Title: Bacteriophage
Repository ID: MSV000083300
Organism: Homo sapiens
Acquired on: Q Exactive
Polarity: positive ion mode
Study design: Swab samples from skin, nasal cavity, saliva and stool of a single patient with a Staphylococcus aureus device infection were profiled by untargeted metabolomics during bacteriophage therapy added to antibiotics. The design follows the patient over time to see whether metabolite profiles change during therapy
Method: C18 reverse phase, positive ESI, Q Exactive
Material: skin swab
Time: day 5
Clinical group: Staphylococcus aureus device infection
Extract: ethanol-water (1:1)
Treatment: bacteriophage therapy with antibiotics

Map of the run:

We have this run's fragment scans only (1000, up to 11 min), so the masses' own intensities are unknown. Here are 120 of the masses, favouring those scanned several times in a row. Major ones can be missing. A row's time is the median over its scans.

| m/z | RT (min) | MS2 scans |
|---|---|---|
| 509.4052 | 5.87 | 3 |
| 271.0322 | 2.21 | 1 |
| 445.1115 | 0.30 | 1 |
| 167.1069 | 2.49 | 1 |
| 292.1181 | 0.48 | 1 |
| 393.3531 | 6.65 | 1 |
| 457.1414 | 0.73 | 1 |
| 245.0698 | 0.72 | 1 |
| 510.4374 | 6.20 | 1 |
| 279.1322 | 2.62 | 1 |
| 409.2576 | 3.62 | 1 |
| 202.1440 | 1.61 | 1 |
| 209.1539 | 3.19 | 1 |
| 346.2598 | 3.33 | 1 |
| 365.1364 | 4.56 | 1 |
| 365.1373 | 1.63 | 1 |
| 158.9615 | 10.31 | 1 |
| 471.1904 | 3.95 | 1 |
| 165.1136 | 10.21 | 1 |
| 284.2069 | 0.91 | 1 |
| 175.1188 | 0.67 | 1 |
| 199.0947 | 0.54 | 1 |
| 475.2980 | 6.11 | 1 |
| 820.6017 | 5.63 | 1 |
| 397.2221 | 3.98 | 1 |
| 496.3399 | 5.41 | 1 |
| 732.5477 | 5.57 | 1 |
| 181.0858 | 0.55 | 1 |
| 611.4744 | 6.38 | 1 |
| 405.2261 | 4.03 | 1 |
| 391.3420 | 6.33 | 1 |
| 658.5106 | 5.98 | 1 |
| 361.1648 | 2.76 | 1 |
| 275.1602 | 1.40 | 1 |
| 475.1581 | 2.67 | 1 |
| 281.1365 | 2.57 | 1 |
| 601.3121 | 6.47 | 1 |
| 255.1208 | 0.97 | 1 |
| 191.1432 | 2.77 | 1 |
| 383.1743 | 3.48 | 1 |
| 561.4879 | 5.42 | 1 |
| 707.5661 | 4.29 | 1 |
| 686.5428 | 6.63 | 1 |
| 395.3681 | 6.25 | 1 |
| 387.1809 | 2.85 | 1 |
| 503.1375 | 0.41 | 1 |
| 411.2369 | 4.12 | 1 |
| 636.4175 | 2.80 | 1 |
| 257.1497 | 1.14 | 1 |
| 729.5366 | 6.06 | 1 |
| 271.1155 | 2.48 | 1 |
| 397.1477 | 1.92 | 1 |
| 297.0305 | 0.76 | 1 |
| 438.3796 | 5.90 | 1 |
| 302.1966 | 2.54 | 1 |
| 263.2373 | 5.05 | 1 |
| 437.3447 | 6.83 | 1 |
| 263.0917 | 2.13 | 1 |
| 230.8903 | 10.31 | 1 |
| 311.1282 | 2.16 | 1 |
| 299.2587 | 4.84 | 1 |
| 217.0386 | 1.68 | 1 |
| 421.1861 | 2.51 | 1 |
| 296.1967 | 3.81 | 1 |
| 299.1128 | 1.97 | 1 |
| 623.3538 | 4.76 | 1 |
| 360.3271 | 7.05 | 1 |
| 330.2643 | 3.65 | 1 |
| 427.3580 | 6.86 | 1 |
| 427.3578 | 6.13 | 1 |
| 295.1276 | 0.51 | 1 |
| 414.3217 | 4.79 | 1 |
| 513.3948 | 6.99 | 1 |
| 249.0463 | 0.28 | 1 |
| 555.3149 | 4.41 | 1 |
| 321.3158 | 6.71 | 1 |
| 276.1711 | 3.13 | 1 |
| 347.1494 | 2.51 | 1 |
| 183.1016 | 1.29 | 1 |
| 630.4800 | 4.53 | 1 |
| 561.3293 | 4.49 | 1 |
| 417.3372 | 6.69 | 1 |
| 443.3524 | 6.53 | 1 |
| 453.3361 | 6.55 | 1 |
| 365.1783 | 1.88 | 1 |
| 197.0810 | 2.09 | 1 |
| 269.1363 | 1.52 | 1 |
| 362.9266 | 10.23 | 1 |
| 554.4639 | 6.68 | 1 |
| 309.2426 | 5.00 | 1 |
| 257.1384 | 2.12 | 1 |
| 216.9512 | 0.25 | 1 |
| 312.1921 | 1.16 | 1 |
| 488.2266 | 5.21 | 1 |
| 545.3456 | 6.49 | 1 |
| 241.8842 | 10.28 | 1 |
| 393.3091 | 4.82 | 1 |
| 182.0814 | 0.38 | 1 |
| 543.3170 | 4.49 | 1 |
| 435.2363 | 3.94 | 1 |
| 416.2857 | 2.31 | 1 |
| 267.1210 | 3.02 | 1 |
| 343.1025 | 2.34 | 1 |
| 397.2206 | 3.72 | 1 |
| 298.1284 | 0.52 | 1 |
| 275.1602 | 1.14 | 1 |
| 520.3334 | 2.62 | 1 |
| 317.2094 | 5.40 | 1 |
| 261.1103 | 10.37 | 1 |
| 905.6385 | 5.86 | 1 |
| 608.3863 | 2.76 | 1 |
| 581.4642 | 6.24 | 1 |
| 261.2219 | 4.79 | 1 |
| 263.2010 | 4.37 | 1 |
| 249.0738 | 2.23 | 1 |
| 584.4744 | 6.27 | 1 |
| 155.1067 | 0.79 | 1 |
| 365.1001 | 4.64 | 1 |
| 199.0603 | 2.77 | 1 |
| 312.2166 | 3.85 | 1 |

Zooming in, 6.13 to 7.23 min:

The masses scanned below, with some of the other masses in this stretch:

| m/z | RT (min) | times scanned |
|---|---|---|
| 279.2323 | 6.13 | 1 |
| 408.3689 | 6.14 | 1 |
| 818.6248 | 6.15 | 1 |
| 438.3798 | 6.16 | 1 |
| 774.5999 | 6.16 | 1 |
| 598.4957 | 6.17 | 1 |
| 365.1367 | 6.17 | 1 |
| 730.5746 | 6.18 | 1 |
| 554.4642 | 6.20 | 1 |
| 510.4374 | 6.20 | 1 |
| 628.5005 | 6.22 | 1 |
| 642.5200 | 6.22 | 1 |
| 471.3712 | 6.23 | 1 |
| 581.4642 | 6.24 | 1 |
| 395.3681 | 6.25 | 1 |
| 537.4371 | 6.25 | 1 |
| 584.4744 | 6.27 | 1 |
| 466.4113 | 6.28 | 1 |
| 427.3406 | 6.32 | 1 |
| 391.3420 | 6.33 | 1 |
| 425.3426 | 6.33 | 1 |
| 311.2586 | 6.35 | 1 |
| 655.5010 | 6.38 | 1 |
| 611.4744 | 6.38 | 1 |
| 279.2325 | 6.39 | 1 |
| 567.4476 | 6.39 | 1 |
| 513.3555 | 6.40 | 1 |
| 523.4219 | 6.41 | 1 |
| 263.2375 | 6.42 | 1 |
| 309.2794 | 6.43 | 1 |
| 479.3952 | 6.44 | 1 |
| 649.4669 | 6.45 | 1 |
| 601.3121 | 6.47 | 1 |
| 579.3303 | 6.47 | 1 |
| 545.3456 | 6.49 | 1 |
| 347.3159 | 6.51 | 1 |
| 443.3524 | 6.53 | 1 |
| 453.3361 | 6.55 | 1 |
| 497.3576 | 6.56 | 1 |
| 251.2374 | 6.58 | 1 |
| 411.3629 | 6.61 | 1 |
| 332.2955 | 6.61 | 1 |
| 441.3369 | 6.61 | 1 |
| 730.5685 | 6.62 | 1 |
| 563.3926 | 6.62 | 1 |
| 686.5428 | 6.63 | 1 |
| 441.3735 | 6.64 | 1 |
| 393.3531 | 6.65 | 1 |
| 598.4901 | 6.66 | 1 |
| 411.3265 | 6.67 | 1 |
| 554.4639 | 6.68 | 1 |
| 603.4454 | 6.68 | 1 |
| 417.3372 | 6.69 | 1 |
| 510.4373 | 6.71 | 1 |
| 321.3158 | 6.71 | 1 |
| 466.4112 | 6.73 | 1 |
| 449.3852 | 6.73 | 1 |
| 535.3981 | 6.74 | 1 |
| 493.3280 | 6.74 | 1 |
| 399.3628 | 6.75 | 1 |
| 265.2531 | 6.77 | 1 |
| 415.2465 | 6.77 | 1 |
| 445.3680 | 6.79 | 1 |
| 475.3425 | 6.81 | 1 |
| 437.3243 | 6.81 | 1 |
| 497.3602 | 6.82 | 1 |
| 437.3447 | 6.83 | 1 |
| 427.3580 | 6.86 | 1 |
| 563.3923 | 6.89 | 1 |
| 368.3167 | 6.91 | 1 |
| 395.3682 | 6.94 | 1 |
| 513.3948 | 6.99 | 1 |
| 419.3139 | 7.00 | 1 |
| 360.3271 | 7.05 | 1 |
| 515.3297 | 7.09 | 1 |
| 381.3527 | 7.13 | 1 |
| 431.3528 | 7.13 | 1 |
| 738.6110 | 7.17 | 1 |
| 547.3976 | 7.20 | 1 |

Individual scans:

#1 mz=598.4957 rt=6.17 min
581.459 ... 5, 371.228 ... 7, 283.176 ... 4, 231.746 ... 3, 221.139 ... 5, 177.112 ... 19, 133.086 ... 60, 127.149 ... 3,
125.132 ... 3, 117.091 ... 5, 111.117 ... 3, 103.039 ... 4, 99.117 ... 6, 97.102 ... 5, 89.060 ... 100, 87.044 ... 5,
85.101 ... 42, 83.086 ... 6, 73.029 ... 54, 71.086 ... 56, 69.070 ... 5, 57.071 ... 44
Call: Low-mass fragments fit 133.086 C6H13O3+, 99.117 C7H15+, 89.060 C4H9O2+, 85.101 C6H13+, 83.086 C6H11+, 73.029 C3H5O2+, 71.086 C5H11+, 57.071 C4H9+. Formula: undetermined. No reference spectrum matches.

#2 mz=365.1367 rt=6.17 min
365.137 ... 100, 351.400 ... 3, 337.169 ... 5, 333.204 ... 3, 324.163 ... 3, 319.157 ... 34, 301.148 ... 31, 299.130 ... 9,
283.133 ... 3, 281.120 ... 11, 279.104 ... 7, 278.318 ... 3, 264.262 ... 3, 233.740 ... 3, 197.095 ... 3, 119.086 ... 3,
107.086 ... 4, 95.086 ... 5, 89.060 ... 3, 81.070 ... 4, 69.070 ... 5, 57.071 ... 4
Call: Low-mass fragments fit 119.086 C9H11+, 107.086 C8H11+, 95.086 C7H11+, 89.060 C4H9O2+, 81.070 C6H9+, 69.070 C5H9+, 57.071 C4H9+. Formula: undetermined. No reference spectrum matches.

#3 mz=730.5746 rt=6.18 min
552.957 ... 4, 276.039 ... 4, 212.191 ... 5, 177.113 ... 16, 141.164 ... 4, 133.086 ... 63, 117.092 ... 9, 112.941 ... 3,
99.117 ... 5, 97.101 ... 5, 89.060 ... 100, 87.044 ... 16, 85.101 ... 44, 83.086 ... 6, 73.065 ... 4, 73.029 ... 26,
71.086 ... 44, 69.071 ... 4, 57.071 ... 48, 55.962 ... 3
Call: Low-mass fragments fit 133.086 C6H13O3+, 99.117 C7H15+, 89.060 C4H9O2+, 87.044 C4H7O2+, 85.101 C6H13+, 83.086 C6H11+, 73.029 C3H5O2+, 71.086 C5H11+, 57.071 C4H9+. Formula: undetermined. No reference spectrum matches.

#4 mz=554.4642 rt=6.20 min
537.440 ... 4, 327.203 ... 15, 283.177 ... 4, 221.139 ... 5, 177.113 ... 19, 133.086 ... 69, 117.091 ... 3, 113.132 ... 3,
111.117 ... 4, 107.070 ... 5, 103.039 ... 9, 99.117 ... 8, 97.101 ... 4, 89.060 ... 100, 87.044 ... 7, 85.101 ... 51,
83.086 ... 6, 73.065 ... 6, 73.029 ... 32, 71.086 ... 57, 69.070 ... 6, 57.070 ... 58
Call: [M+NH4]+ of C29H60O8; a weak lead is CCCCCCCCCCCCCCCOCCOCCOCCOCCOCCOCCOCCO or something close to it. Estimated probability 0.64. Likely class: Organooxygen compounds.
Peak assignments:
- 327.203 C14H31O8+
- 111.117 C8H15+
- 107.070 C4H11O3+
- 103.039 C4H7O3+
- 99.117 C7H15+
- 97.101 C7H13+
- 87.044 C4H7O2+
- 85.101 C6H13+
- 83.086 C6H11+
- 73.065 C4H9O+
- 73.029 C3H5O2+
- 71.086 C5H11+
- 69.070 C5H9+
- 57.070 C4H9+

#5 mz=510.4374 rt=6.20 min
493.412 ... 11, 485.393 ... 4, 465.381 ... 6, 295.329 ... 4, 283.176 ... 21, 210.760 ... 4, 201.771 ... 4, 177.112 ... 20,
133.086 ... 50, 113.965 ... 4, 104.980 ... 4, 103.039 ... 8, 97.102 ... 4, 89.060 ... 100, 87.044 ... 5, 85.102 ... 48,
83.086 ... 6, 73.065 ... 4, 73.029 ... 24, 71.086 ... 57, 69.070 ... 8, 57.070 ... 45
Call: [M+NH4]+ of C27H56O7; a weak lead is CCCCCCCCCCCCCCCOCCOCCOCCOCCOCCOCCO or something close to it. Estimated probability 0.52. Likely class: Organooxygen compounds.
Peak assignments:
- 493.412 C27H57O7+ loss of NH3
- 283.176 C12H27O7+
- 103.039 C4H7O3+
- 87.044 C4H7O2+
- 85.102 C6H13+
- 83.086 C6H11+
- 73.029 C3H5O2+
- 71.086 C5H11+
- 69.070 C5H9+
- 57.070 C4H9+
Possible structures for C27H56O7 [M+NH4]+ (probability):
- CCCCCCCCCCCCCCCOCCOCCOCCOCCOCCOCCO (36%)
- CCCCCCCCCCCCOCCOCCOCCOCCOCCOCCOC(C)C (5%)
- none of these (59%)

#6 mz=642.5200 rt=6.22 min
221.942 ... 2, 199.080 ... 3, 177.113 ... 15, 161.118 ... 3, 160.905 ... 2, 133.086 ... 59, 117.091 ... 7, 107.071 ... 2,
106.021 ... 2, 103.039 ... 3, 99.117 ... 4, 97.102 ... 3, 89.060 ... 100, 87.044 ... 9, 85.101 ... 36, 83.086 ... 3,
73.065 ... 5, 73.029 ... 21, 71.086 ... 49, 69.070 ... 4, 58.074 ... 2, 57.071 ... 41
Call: Low-mass fragments fit 133.086 C6H13O3+, 117.091 C6H13O2+, 89.060 C4H9O2+, 87.044 C4H7O2+, 85.101 C6H13+, 73.029 C3H5O2+, 71.086 C5H11+, 57.071 C4H9+. Formula: undetermined. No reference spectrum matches.

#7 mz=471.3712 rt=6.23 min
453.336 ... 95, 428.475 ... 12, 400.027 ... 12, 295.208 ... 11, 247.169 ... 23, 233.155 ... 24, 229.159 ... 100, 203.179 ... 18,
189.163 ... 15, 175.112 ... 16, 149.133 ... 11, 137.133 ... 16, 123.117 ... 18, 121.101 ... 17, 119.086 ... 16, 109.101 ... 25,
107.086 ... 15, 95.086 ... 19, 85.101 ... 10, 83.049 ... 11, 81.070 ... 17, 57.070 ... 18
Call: Low-mass fragments fit 149.133 C11H17+, 137.133 C10H17+, 123.117 C9H15+, 121.101 C9H13+, 119.086 C9H11+, 109.101 C8H13+, 107.086 C8H11+, 95.086 C7H11+, 85.101 C6H13+, 83.049 C5H7O+, 81.070 C6H9+, 57.070 C4H9+. Formula: undetermined. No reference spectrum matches.

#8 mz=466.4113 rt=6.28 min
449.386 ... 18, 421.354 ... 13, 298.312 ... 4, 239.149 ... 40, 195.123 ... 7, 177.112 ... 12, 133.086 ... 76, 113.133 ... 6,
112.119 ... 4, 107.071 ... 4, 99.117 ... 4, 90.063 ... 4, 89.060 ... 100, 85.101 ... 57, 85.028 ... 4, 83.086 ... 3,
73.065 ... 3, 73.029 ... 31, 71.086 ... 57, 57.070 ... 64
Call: [M+NH4]+ of C25H52O6; a weak lead is CCCCCCCCCCCCCCCOCCOCCOCCOCCOCCO or something close to it. Estimated probability 0.55. Likely class: Organooxygen compounds.
Peak assignments:
- 449.386 C25H53O6+ loss of NH3
- 421.354 C23H49O6+ loss of C2H7N
- 239.149 C10H23O6+
- 195.123 C8H19O5+
- 113.133 C8H17+
- 107.071 C4H11O3+
- 85.101 C6H13+
- 73.029 C3H5O2+
- 71.086 C5H11+
- 57.070 C4H9+

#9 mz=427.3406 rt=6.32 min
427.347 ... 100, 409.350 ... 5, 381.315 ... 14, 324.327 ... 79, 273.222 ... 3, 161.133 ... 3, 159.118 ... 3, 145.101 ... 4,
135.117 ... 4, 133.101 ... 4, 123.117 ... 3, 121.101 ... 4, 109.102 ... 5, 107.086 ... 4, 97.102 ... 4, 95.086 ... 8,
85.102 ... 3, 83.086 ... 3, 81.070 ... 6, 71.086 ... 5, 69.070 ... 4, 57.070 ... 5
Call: Low-mass fragments fit 109.102 C8H13+, 95.086 C7H11+, 81.070 C6H9+, 71.086 C5H11+, 69.070 C5H9+, 57.070 C4H9+. Formula: undetermined. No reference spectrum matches.

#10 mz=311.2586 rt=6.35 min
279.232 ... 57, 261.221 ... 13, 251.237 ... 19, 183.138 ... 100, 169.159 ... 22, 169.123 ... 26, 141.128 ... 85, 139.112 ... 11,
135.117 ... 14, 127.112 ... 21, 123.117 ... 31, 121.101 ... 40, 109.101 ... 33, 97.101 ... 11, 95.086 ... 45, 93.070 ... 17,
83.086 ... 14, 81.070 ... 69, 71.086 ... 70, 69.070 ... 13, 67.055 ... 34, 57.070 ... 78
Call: C19H35O3+; most likely C19H34O3 as [M+H]+. No structure assigned. Estimated probability 0.79.
Peak assignments:
- 279.232 C18H31O2+ loss of CH4O
- 261.221 C18H29O+
- 251.237 C17H31O+ loss of C2H4O2
- 183.138 C11H19O2+
- 169.159 C11H21O+
- 169.123 C10H17O2+
- 141.128 C9H17O+
- 139.112 C9H15O+
- 135.117 C10H15+
- 127.112 C8H15O+
- 123.117 C9H15+
- 121.101 C9H13+
- 109.101 C8H13+
- 97.101 C7H13+
- 95.086 C7H11+
- 93.070 C7H9+
- 83.086 C6H11+
- 81.070 C6H9+
- 71.086 C5H11+
- 69.070 C5H9+
- 67.055 C5H7+
- 57.070 C4H9+

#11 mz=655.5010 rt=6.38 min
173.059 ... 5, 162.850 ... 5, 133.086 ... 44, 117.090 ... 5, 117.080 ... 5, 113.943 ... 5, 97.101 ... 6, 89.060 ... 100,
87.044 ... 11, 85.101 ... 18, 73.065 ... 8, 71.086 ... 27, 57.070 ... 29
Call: [M+H]+ of C34H70O11; a weak lead is CCCCCCCCCCCCCCOCCOCCOCCOCCOCCOCCOCCOCCOCCOCCO or something close to it. Estimated probability 0.67. Likely class: Organooxygen compounds.
Peak assignments:
- 173.059 C11H9O2+
- 133.086 C6H13O3+
- 117.090 C6H13O2+
- 97.101 C7H13+
- 89.060 C4H9O2+
- 87.044 C4H7O2+
- 85.101 C6H13+
- 73.065 C4H9O+
- 71.086 C5H11+
- 57.070 C4H9+

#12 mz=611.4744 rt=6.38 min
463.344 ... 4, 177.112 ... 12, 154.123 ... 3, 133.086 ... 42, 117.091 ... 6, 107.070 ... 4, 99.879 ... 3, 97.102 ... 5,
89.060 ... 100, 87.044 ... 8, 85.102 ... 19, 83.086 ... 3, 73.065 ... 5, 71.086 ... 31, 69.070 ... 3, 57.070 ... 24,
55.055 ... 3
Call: [M+H]+ of C32H66O10; a weak lead is CCCCCCCCCCCCCCOCCOCCOCCOCCOCCOCCOCCOCCOCCO or something close to it. Estimated probability 0.56. Likely class: Organooxygen compounds.
Peak assignments:
- 177.112 C8H17O4+
- 133.086 C6H13O3+
- 117.091 C6H13O2+
- 107.070 C4H11O3+
- 97.102 C7H13+
- 89.060 C4H9O2+
- 87.044 C4H7O2+
- 85.102 C6H13+
- 73.065 C4H9O+
- 71.086 C5H11+
- 57.070 C4H9+

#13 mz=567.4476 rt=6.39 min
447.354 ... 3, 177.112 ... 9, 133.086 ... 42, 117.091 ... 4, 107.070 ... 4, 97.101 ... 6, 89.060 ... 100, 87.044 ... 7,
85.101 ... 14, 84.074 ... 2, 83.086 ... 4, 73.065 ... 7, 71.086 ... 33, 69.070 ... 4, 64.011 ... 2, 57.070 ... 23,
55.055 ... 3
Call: [M+H]+ of C30H62O9; a weak lead is CCCCCCCCCCCCCCOCCOCCOCCOCCOCCOCCOCCOCCO or something close to it. Estimated probability 0.52. Likely class: Organooxygen compounds.
Peak assignments:
- 177.112 C8H17O4+
- 133.086 C6H13O3+
- 97.101 C7H13+
- 89.060 C4H9O2+
- 87.044 C4H7O2+
- 85.101 C6H13+
- 83.086 C6H11+
- 73.065 C4H9O+
- 71.086 C5H11+
- 57.070 C4H9+

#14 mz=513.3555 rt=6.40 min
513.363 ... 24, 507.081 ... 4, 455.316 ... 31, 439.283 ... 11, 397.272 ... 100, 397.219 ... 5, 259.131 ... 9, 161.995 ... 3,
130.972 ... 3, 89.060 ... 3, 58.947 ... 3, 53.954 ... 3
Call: Ion formula probably C30H50NaO5+. Estimated probability 0.60.
Peak assignments:
- 439.283 C26H40NaO4+ loss of C4H10O
- 397.272 C24H38NaO3+
- 259.131 C14H20NaO3+

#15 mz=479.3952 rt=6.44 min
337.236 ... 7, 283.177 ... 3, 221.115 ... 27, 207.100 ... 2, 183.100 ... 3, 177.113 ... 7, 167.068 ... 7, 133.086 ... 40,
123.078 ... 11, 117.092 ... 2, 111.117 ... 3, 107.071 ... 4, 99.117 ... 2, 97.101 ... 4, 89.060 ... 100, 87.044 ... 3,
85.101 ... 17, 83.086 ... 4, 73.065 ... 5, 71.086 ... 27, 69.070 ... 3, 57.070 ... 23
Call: [M+H]+ of C26H54O7; a weak lead is 3,6,9,12,15,18-Hexaoxadotriacontan-1-ol, CCCCCCCCCCCCCCOCCOCCOCCOCCOCCOCCO or something close to it. Estimated probability 0.65. Likely class: Organooxygen compounds.
Peak assignments:
- 107.071 C4H11O3+
- 97.101 C7H13+
- 85.101 C6H13+
- 83.086 C6H11+
- 73.065 C4H9O+
- 71.086 C5H11+
- 57.070 C4H9+

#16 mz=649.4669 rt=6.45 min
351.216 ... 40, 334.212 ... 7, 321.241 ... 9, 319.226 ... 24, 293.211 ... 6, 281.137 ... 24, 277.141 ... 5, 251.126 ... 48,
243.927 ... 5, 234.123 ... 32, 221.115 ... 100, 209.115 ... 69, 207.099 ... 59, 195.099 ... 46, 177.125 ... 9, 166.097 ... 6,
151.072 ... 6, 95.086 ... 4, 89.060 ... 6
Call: C36H66NaO8+; most likely C36H66O8 as [M+Na]+. No structure assigned. A better scan would help confirm this. Estimated probability 0.76.
Peak assignments:
- 321.241 C18H34NaO3+
- 319.226 C18H32NaO3+
- 293.211 C18H29O3+
- 281.137 C13H22NaO5+
- 277.141 C14H22NaO4+
- 251.126 C12H20NaO4+
- 221.115 C11H18NaO3+
- 209.115 C10H18NaO3+
- 207.099 C10H16NaO3+
- 195.099 C9H16NaO3+
- 177.125 C10H18NaO+
- 151.072 C7H12NaO2+
- 95.086 C7H11+

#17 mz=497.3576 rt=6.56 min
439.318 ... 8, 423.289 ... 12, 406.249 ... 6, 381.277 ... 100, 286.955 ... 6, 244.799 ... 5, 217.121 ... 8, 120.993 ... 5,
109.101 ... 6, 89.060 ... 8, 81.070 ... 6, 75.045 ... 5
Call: Low-mass fragments fit 109.101 C8H13+, 89.060 C4H9O2+, 81.070 C6H9+. Formula: undetermined. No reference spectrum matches.

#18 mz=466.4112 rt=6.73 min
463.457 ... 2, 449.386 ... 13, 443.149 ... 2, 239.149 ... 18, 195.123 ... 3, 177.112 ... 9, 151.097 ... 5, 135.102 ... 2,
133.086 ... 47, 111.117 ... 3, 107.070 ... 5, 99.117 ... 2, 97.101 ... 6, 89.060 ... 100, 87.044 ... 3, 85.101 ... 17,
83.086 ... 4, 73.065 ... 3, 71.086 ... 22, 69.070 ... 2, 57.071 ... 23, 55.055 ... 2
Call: [M+NH4]+ of C25H52O6; a weak lead is CCCCCCCCCCCCCCCOCCOCCOCCOCCOCCO or something close to it. Estimated probability 0.55. Likely class: Organooxygen compounds.
Peak assignments:
- 449.386 C25H53O6+ loss of NH3
- 239.149 C10H23O6+
- 151.097 C6H15O4+
- 107.070 C4H11O3+
- 97.101 C7H13+
- 85.101 C6H13+
- 83.086 C6H11+
- 71.086 C5H11+
- 57.071 C4H9+

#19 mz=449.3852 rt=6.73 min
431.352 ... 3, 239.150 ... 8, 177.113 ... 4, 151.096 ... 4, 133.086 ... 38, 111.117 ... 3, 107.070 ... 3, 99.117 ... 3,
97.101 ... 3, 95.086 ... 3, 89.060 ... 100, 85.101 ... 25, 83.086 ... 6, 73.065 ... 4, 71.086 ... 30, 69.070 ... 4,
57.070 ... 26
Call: Elutes with scan 18, and the two masses fit one molecule, C25H52O6, as [M+NH4]+ there and [M+H]+ here. [M+H]+ of C25H52O6; a weak lead is CCCCCCCCCCCCCCCOCCOCCOCCOCCOCCO or something close to it. Estimated probability 0.63. Likely class: Organooxygen compounds.
Peak assignments:
- 239.150 C10H23O6+
- 85.101 C6H13+
- 83.086 C6H11+
- 71.086 C5H11+
- 69.070 C5H9+
- 57.070 C4H9+

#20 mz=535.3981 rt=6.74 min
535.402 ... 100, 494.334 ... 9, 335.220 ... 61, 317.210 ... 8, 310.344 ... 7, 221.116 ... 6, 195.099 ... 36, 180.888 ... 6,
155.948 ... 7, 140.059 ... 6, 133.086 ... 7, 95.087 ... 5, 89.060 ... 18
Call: Low-mass fragments fit 133.086 C6H13O3+, 89.060 C4H9O2+. Formula candidates: C30H56NaO6+, score 0.17. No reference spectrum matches.

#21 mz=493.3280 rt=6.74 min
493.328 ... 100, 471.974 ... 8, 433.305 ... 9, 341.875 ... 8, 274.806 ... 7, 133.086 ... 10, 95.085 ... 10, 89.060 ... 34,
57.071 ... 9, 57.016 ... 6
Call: Ion formula probably C30H46NaO4+. A better scan would help confirm this. Estimated probability 0.73.
Peak assignments:
- 493.328 precursor
- 95.085 C7H11+
- 57.071 C4H9+

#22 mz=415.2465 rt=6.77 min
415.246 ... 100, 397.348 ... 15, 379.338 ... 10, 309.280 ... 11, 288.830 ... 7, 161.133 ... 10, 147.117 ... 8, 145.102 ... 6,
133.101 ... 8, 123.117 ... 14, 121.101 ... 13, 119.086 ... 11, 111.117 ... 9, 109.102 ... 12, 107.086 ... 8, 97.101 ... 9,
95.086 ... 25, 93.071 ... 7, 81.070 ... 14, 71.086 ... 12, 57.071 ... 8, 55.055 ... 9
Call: Ion formula probably C23H36NaO5+. Estimated probability 0.59.
Peak assignments:
- 415.246 precursor
- 161.133 C12H17+
- 147.117 C11H15+
- 145.102 C11H13+
- 133.101 C10H13+
- 123.117 C9H15+
- 121.101 C9H13+
- 119.086 C9H11+
- 111.117 C8H15+
- 109.102 C8H13+
- 107.086 C8H11+
- 97.101 C7H13+
- 95.086 C7H11+
- 93.071 C7H9+
- 81.070 C6H9+
- 71.086 C5H11+
- 57.071 C4H9+
- 55.055 C4H7+

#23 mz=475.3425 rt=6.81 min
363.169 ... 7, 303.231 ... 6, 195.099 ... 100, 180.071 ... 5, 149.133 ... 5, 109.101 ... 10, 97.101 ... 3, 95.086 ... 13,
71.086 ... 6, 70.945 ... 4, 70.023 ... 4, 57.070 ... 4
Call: Ion formula probably C29H47O5+. This spectrum alone may not be enough to confirm it. Much of the strong signal is not assigned to this ion.

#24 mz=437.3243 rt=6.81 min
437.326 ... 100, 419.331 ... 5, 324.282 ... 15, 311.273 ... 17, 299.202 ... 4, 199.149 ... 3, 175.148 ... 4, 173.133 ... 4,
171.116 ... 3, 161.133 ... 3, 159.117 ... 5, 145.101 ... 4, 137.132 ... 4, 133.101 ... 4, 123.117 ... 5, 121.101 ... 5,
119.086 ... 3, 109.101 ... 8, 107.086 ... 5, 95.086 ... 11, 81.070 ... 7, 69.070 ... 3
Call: Ion formula probably C24H46NaO5+. This ion alone may not settle the call. Estimated probability 0.70.
Peak assignments:
- 437.326 precursor
- 311.273 C23H35+
- 199.149 C15H19+
- 175.148 C13H19+
- 173.133 C13H17+
- 171.116 C13H15+
- 161.133 C12H17+
- 159.117 C12H15+
- 145.101 C11H13+
- 137.132 C10H17+
- 133.101 C10H13+
- 123.117 C9H15+
- 121.101 C9H13+
- 119.086 C9H11+
- 109.101 C8H13+
- 107.086 C8H11+
- 95.086 C7H11+
- 81.070 C6H9+
- 69.070 C5H9+

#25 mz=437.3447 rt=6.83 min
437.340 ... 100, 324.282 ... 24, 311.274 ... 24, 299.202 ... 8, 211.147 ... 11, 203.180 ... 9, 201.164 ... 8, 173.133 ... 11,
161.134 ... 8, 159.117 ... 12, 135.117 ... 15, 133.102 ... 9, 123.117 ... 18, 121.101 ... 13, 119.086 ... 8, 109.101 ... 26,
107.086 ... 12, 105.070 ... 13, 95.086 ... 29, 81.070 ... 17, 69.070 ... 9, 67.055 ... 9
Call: Low-mass fragments fit 173.133 C13H17+, 159.117 C12H15+, 135.117 C10H15+, 133.102 C10H13+, 123.117 C9H15+, 121.101 C9H13+, 119.086 C9H11+, 109.101 C8H13+, 107.086 C8H11+, 105.070 C8H9+, 95.086 C7H11+, 81.070 C6H9+, 69.070 C5H9+, 67.055 C5H7+. Formula: undetermined. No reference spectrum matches.

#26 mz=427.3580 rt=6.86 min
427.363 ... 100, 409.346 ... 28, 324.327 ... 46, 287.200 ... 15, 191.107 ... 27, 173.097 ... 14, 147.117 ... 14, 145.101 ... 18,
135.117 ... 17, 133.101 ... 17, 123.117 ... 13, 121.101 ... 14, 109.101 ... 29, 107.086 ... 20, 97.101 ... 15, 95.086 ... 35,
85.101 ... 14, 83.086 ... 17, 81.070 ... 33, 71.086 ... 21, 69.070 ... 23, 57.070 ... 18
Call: Low-mass fragments fit 147.117 C11H15+, 145.101 C11H13+, 135.117 C10H15+, 133.101 C10H13+, 123.117 C9H15+, 121.101 C9H13+, 109.101 C8H13+, 107.086 C8H11+, 97.101 C7H13+, 95.086 C7H11+, 85.101 C6H13+, 83.086 C6H11+, 81.070 C6H9+, 71.086 C5H11+, 69.070 C5H9+, 57.070 C4H9+. Formula: undetermined. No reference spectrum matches.

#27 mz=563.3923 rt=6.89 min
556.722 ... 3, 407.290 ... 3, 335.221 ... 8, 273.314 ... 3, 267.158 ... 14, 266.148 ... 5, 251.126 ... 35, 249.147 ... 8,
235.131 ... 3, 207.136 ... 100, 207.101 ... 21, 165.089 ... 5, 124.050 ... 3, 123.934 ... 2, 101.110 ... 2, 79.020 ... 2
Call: Formula: undetermined. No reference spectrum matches.

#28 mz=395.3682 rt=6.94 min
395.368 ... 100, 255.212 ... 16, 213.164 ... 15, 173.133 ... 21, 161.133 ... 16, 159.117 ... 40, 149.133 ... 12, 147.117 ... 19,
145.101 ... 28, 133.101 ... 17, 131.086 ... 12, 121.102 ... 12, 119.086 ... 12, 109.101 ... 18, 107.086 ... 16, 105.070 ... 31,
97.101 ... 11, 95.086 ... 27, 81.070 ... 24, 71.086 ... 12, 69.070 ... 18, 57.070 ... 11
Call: C29H47+; most likely C29H50O2 as [M+H-2H2O]+. No structure assigned. Estimated probability 0.86. Likely class: Steroids and steroid derivatives.
Peak assignments:
- 395.368 precursor
- 255.212 C19H27+
- 213.164 C16H21+
- 173.133 C13H17+
- 161.133 C12H17+
- 159.117 C12H15+
- 149.133 C11H17+
- 147.117 C11H15+
- 145.101 C11H13+
- 133.101 C10H13+
- 131.086 C10H11+
- 121.102 C9H13+
- 119.086 C9H11+
- 109.101 C8H13+
- 107.086 C8H11+
- 105.070 C8H9+
- 97.101 C7H13+
- 95.086 C7H11+
- 81.070 C6H9+
- 71.086 C5H11+
- 69.070 C5H9+
- 57.070 C4H9+

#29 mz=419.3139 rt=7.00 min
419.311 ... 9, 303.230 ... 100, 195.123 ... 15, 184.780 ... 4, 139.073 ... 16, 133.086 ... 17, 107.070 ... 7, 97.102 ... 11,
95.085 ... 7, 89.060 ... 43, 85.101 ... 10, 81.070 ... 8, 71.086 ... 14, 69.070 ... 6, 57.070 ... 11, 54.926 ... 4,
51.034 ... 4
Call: C24H44NaO4+; most likely C24H44O4 as [M+Na]+. No structure assigned. Estimated probability 0.97. Likely class: Fatty Acyls.
Peak assignments:
- 419.311 precursor
- 303.230 C18H32NaO2+
- 139.073 C6H12NaO2+
- 107.070 C4H11O3+
- 97.102 C7H13+
- 95.085 C7H11+
- 85.101 C6H13+
- 81.070 C6H9+
- 71.086 C5H11+
- 69.070 C5H9+
- 57.070 C4H9+

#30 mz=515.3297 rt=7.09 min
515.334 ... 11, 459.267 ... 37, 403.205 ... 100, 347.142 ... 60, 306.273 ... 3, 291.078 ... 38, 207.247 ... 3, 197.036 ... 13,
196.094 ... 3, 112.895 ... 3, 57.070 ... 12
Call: C31H48O4P+; most likely C31H47O4P as [M+H]+. No structure assigned. Estimated probability 0.83.
Peak assignments:
- 515.334 precursor
- 459.267 C27H40O4P+ loss of C4H8
- 403.205 C23H32O4P+
- 347.142 C19H24O4P+
- 291.078 C15H16O4P+
- 197.036 C9H10O3P+
- 57.070 C4H9+

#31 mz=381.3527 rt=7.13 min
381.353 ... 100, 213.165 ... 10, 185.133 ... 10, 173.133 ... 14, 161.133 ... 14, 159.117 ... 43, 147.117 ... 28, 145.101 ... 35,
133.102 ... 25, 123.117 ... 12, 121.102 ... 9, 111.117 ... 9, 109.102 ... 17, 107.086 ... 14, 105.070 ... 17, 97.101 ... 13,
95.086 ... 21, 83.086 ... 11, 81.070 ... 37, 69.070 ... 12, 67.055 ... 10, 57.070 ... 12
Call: C28H45+; most likely C28H48O2 as [M+H-2H2O]+. No structure assigned. Estimated probability 0.83. Likely class: Steroids and steroid derivatives.
Peak assignments:
- 381.353 precursor
- 213.165 C16H21+
- 185.133 C14H17+
- 173.133 C13H17+
- 161.133 C12H17+
- 159.117 C12H15+
- 147.117 C11H15+
- 145.101 C11H13+
- 133.102 C10H13+
- 123.117 C9H15+
- 121.102 C9H13+
- 111.117 C8H15+
- 109.102 C8H13+
- 107.086 C8H11+
- 105.070 C8H9+
- 97.101 C7H13+
- 95.086 C7H11+
- 83.086 C6H11+
- 81.070 C6H9+
- 69.070 C5H9+
- 67.055 C5H7+
- 57.070 C4H9+

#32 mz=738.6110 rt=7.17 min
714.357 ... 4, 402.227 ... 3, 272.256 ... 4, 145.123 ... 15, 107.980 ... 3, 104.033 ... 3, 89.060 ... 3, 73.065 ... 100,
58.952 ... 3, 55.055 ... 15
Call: Low-mass fragments fit 145.123 C8H17O2+, 73.065 C4H9O+, 55.055 C4H7+. Formula: undetermined. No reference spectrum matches.

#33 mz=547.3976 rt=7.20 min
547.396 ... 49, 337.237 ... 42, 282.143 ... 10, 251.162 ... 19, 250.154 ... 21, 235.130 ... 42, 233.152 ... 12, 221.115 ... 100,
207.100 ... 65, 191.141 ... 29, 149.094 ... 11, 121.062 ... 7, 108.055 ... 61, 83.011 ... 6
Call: Ion formula probably C31H56NaO6+. This ion alone may not settle the call. Estimated probability 0.54.
Peak assignments:
- 547.396 precursor
- 337.237 C18H34NaO4+
- 251.162 C13H24NaO3+
- 235.130 C12H20NaO3+
- 233.152 C13H22NaO2+
- 221.115 C11H18NaO3+
- 207.100 C10H16NaO3+
- 191.141 C11H20NaO+
- 149.094 C8H14NaO+
- 121.062 C6H10NaO+
- 83.011 C2H4NaO2+

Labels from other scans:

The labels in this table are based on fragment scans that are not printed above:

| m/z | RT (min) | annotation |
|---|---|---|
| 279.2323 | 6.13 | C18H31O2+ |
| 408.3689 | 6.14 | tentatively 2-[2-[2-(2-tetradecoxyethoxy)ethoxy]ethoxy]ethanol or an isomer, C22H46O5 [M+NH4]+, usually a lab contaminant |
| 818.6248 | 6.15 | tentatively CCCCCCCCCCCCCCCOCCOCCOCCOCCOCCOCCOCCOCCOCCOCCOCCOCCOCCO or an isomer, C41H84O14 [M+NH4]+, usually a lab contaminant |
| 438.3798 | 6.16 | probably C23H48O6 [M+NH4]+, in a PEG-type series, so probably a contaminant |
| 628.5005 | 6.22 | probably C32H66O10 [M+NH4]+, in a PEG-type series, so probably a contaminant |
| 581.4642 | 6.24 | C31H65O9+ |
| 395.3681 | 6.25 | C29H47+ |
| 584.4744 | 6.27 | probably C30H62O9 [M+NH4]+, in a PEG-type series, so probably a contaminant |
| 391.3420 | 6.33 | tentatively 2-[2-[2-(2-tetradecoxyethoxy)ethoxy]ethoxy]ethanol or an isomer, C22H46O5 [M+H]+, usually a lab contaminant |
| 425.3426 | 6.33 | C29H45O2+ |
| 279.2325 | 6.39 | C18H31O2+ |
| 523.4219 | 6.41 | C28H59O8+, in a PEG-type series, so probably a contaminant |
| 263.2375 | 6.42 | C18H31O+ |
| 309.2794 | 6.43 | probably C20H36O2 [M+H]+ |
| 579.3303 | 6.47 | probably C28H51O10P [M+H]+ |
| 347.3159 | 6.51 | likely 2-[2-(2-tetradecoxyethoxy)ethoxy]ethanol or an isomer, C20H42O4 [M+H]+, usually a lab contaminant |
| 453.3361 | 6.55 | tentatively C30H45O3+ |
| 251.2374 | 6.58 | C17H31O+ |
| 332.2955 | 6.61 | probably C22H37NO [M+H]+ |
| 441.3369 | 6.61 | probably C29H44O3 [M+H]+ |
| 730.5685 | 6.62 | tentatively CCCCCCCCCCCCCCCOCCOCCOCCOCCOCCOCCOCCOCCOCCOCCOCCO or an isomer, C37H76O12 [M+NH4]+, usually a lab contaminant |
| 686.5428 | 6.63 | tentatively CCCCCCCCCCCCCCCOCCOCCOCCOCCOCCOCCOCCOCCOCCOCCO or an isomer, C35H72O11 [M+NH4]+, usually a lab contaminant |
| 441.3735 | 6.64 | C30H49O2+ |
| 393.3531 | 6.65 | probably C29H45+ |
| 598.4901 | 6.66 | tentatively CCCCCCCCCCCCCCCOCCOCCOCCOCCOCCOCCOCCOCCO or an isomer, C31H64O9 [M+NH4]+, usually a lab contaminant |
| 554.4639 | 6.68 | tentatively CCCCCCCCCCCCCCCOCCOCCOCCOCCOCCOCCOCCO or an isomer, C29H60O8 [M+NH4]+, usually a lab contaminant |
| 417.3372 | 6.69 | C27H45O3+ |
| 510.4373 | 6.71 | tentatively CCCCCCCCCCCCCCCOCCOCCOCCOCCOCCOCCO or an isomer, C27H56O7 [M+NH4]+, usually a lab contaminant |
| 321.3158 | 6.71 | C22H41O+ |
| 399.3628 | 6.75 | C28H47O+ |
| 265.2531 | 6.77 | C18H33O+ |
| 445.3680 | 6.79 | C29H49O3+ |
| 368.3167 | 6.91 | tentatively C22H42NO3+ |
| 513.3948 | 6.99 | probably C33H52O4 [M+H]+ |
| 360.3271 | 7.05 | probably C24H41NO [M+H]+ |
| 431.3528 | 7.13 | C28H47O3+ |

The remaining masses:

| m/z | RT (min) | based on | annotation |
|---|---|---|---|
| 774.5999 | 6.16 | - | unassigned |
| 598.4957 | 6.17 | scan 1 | unassigned |
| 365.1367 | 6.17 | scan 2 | unassigned |
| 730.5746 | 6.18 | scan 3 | unassigned |
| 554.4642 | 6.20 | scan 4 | tentatively CCCCCCCCCCCCCCCOCCOCCOCCOCCOCCOCCOCCO or an isomer, C29H60O8 [M+NH4]+, usually a lab contaminant |
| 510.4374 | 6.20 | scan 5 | tentatively CCCCCCCCCCCCCCCOCCOCCOCCOCCOCCOCCO or an isomer, C27H56O7 [M+NH4]+, usually a lab contaminant |
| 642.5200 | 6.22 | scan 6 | unassigned |
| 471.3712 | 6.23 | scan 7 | unassigned |
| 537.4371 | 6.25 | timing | probably [M+H]+ of the molecule that gives 554.4642 (tentatively CCCCCCCCCCCCCCCOCCOCCOCCOCCOCCOCCOCCO or an isomer), usually a lab contaminant |
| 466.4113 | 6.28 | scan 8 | tentatively CCCCCCCCCCCCCCCOCCOCCOCCOCCOCCO or an isomer, C25H52O6 [M+NH4]+, usually a lab contaminant |
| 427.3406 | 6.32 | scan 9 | unassigned |
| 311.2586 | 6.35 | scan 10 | probably C19H34O3 [M+H]+ |
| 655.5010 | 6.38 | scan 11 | tentatively CCCCCCCCCCCCCCOCCOCCOCCOCCOCCOCCOCCOCCOCCOCCO or an isomer, C34H70O11 [M+H]+, usually a lab contaminant |
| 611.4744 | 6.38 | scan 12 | tentatively CCCCCCCCCCCCCCOCCOCCOCCOCCOCCOCCOCCOCCOCCO or an isomer, C32H66O10 [M+H]+, usually a lab contaminant |
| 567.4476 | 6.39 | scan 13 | tentatively CCCCCCCCCCCCCCOCCOCCOCCOCCOCCOCCOCCOCCO or an isomer, C30H62O9 [M+H]+, usually a lab contaminant |
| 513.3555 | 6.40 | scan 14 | tentatively C30H50NaO5+ |
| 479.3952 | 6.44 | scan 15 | tentatively 3,6,9,12,15,18-Hexaoxadotriacontan-1-ol or an isomer, C26H54O7 [M+H]+, usually a lab contaminant |
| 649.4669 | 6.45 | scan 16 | probably C36H66O8 [M+Na]+ |
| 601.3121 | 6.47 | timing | probably [M+Na]+ of the molecule that gives 579.3303 (C28H51O10P) |
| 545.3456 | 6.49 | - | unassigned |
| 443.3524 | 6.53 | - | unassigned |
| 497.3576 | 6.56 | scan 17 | unassigned |
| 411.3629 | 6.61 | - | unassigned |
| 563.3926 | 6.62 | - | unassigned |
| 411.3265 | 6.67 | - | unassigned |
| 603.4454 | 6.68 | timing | probably [M+Na]+ of the molecule that gives 598.4901 (tentatively CCCCCCCCCCCCCCCOCCOCCOCCOCCOCCOCCOCCOCCO or an isomer), usually a lab contaminant |
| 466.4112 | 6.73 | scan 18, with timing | probably [M+NH4]+ of the molecule that gives 449.3852 (tentatively CCCCCCCCCCCCCCCOCCOCCOCCOCCOCCO or an isomer), usually a lab contaminant |
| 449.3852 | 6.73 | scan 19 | tentatively CCCCCCCCCCCCCCCOCCOCCOCCOCCOCCO or an isomer, C25H52O6 [M+H]+, usually a lab contaminant |
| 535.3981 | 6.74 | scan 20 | unassigned |
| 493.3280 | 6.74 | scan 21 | tentatively C30H46NaO4+ |
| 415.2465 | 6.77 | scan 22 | tentatively C23H36NaO5+ |
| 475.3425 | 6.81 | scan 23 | tentatively C29H47O5+ (the spectrum may be mixed) |
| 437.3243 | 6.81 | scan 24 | tentatively C24H46NaO5+ |
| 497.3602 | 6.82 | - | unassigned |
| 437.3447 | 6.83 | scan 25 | unassigned |
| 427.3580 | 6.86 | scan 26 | unassigned |
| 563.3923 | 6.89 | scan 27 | unassigned |
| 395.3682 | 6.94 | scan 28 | probably C29H50O2 [M+H-2H2O]+ |
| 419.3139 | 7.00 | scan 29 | probably C24H44O4 [M+Na]+ |
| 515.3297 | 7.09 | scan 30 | probably C31H47O4P [M+H]+ |
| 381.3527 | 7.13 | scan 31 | probably C28H48O2 [M+H-2H2O]+ |
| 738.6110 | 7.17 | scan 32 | unassigned |
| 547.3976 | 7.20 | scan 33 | tentatively C31H56NaO6+ |

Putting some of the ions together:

- At 6.20 min, 2 masses probably come from one molecule, tentatively CCCCCCCCCCCCCCCOCCOCCOCCOCCOCCOCCOCCO or an isomer (C29H60O8), usually a lab contaminant: 554.4642 [M+NH4]+ and 537.4371 [M+H]+.
- At 6.47 min, 2 masses probably come from one molecule, C28H51O10P: 579.3303 [M+H]+ and 601.3121 [M+Na]+.
- At 6.66 min, 2 masses probably come from one molecule, tentatively CCCCCCCCCCCCCCCOCCOCCOCCOCCOCCOCCOCCOCCO or an isomer (C31H64O9), usually a lab contaminant: 598.4901 [M+NH4]+ and 603.4454 [M+Na]+.
- At 6.73 min, 2 masses probably come from one molecule, tentatively CCCCCCCCCCCCCCCOCCOCCOCCOCCOCCO or an isomer (C25H52O6), usually a lab contaminant: 449.3852 [M+H]+ and 466.4112 [M+NH4]+.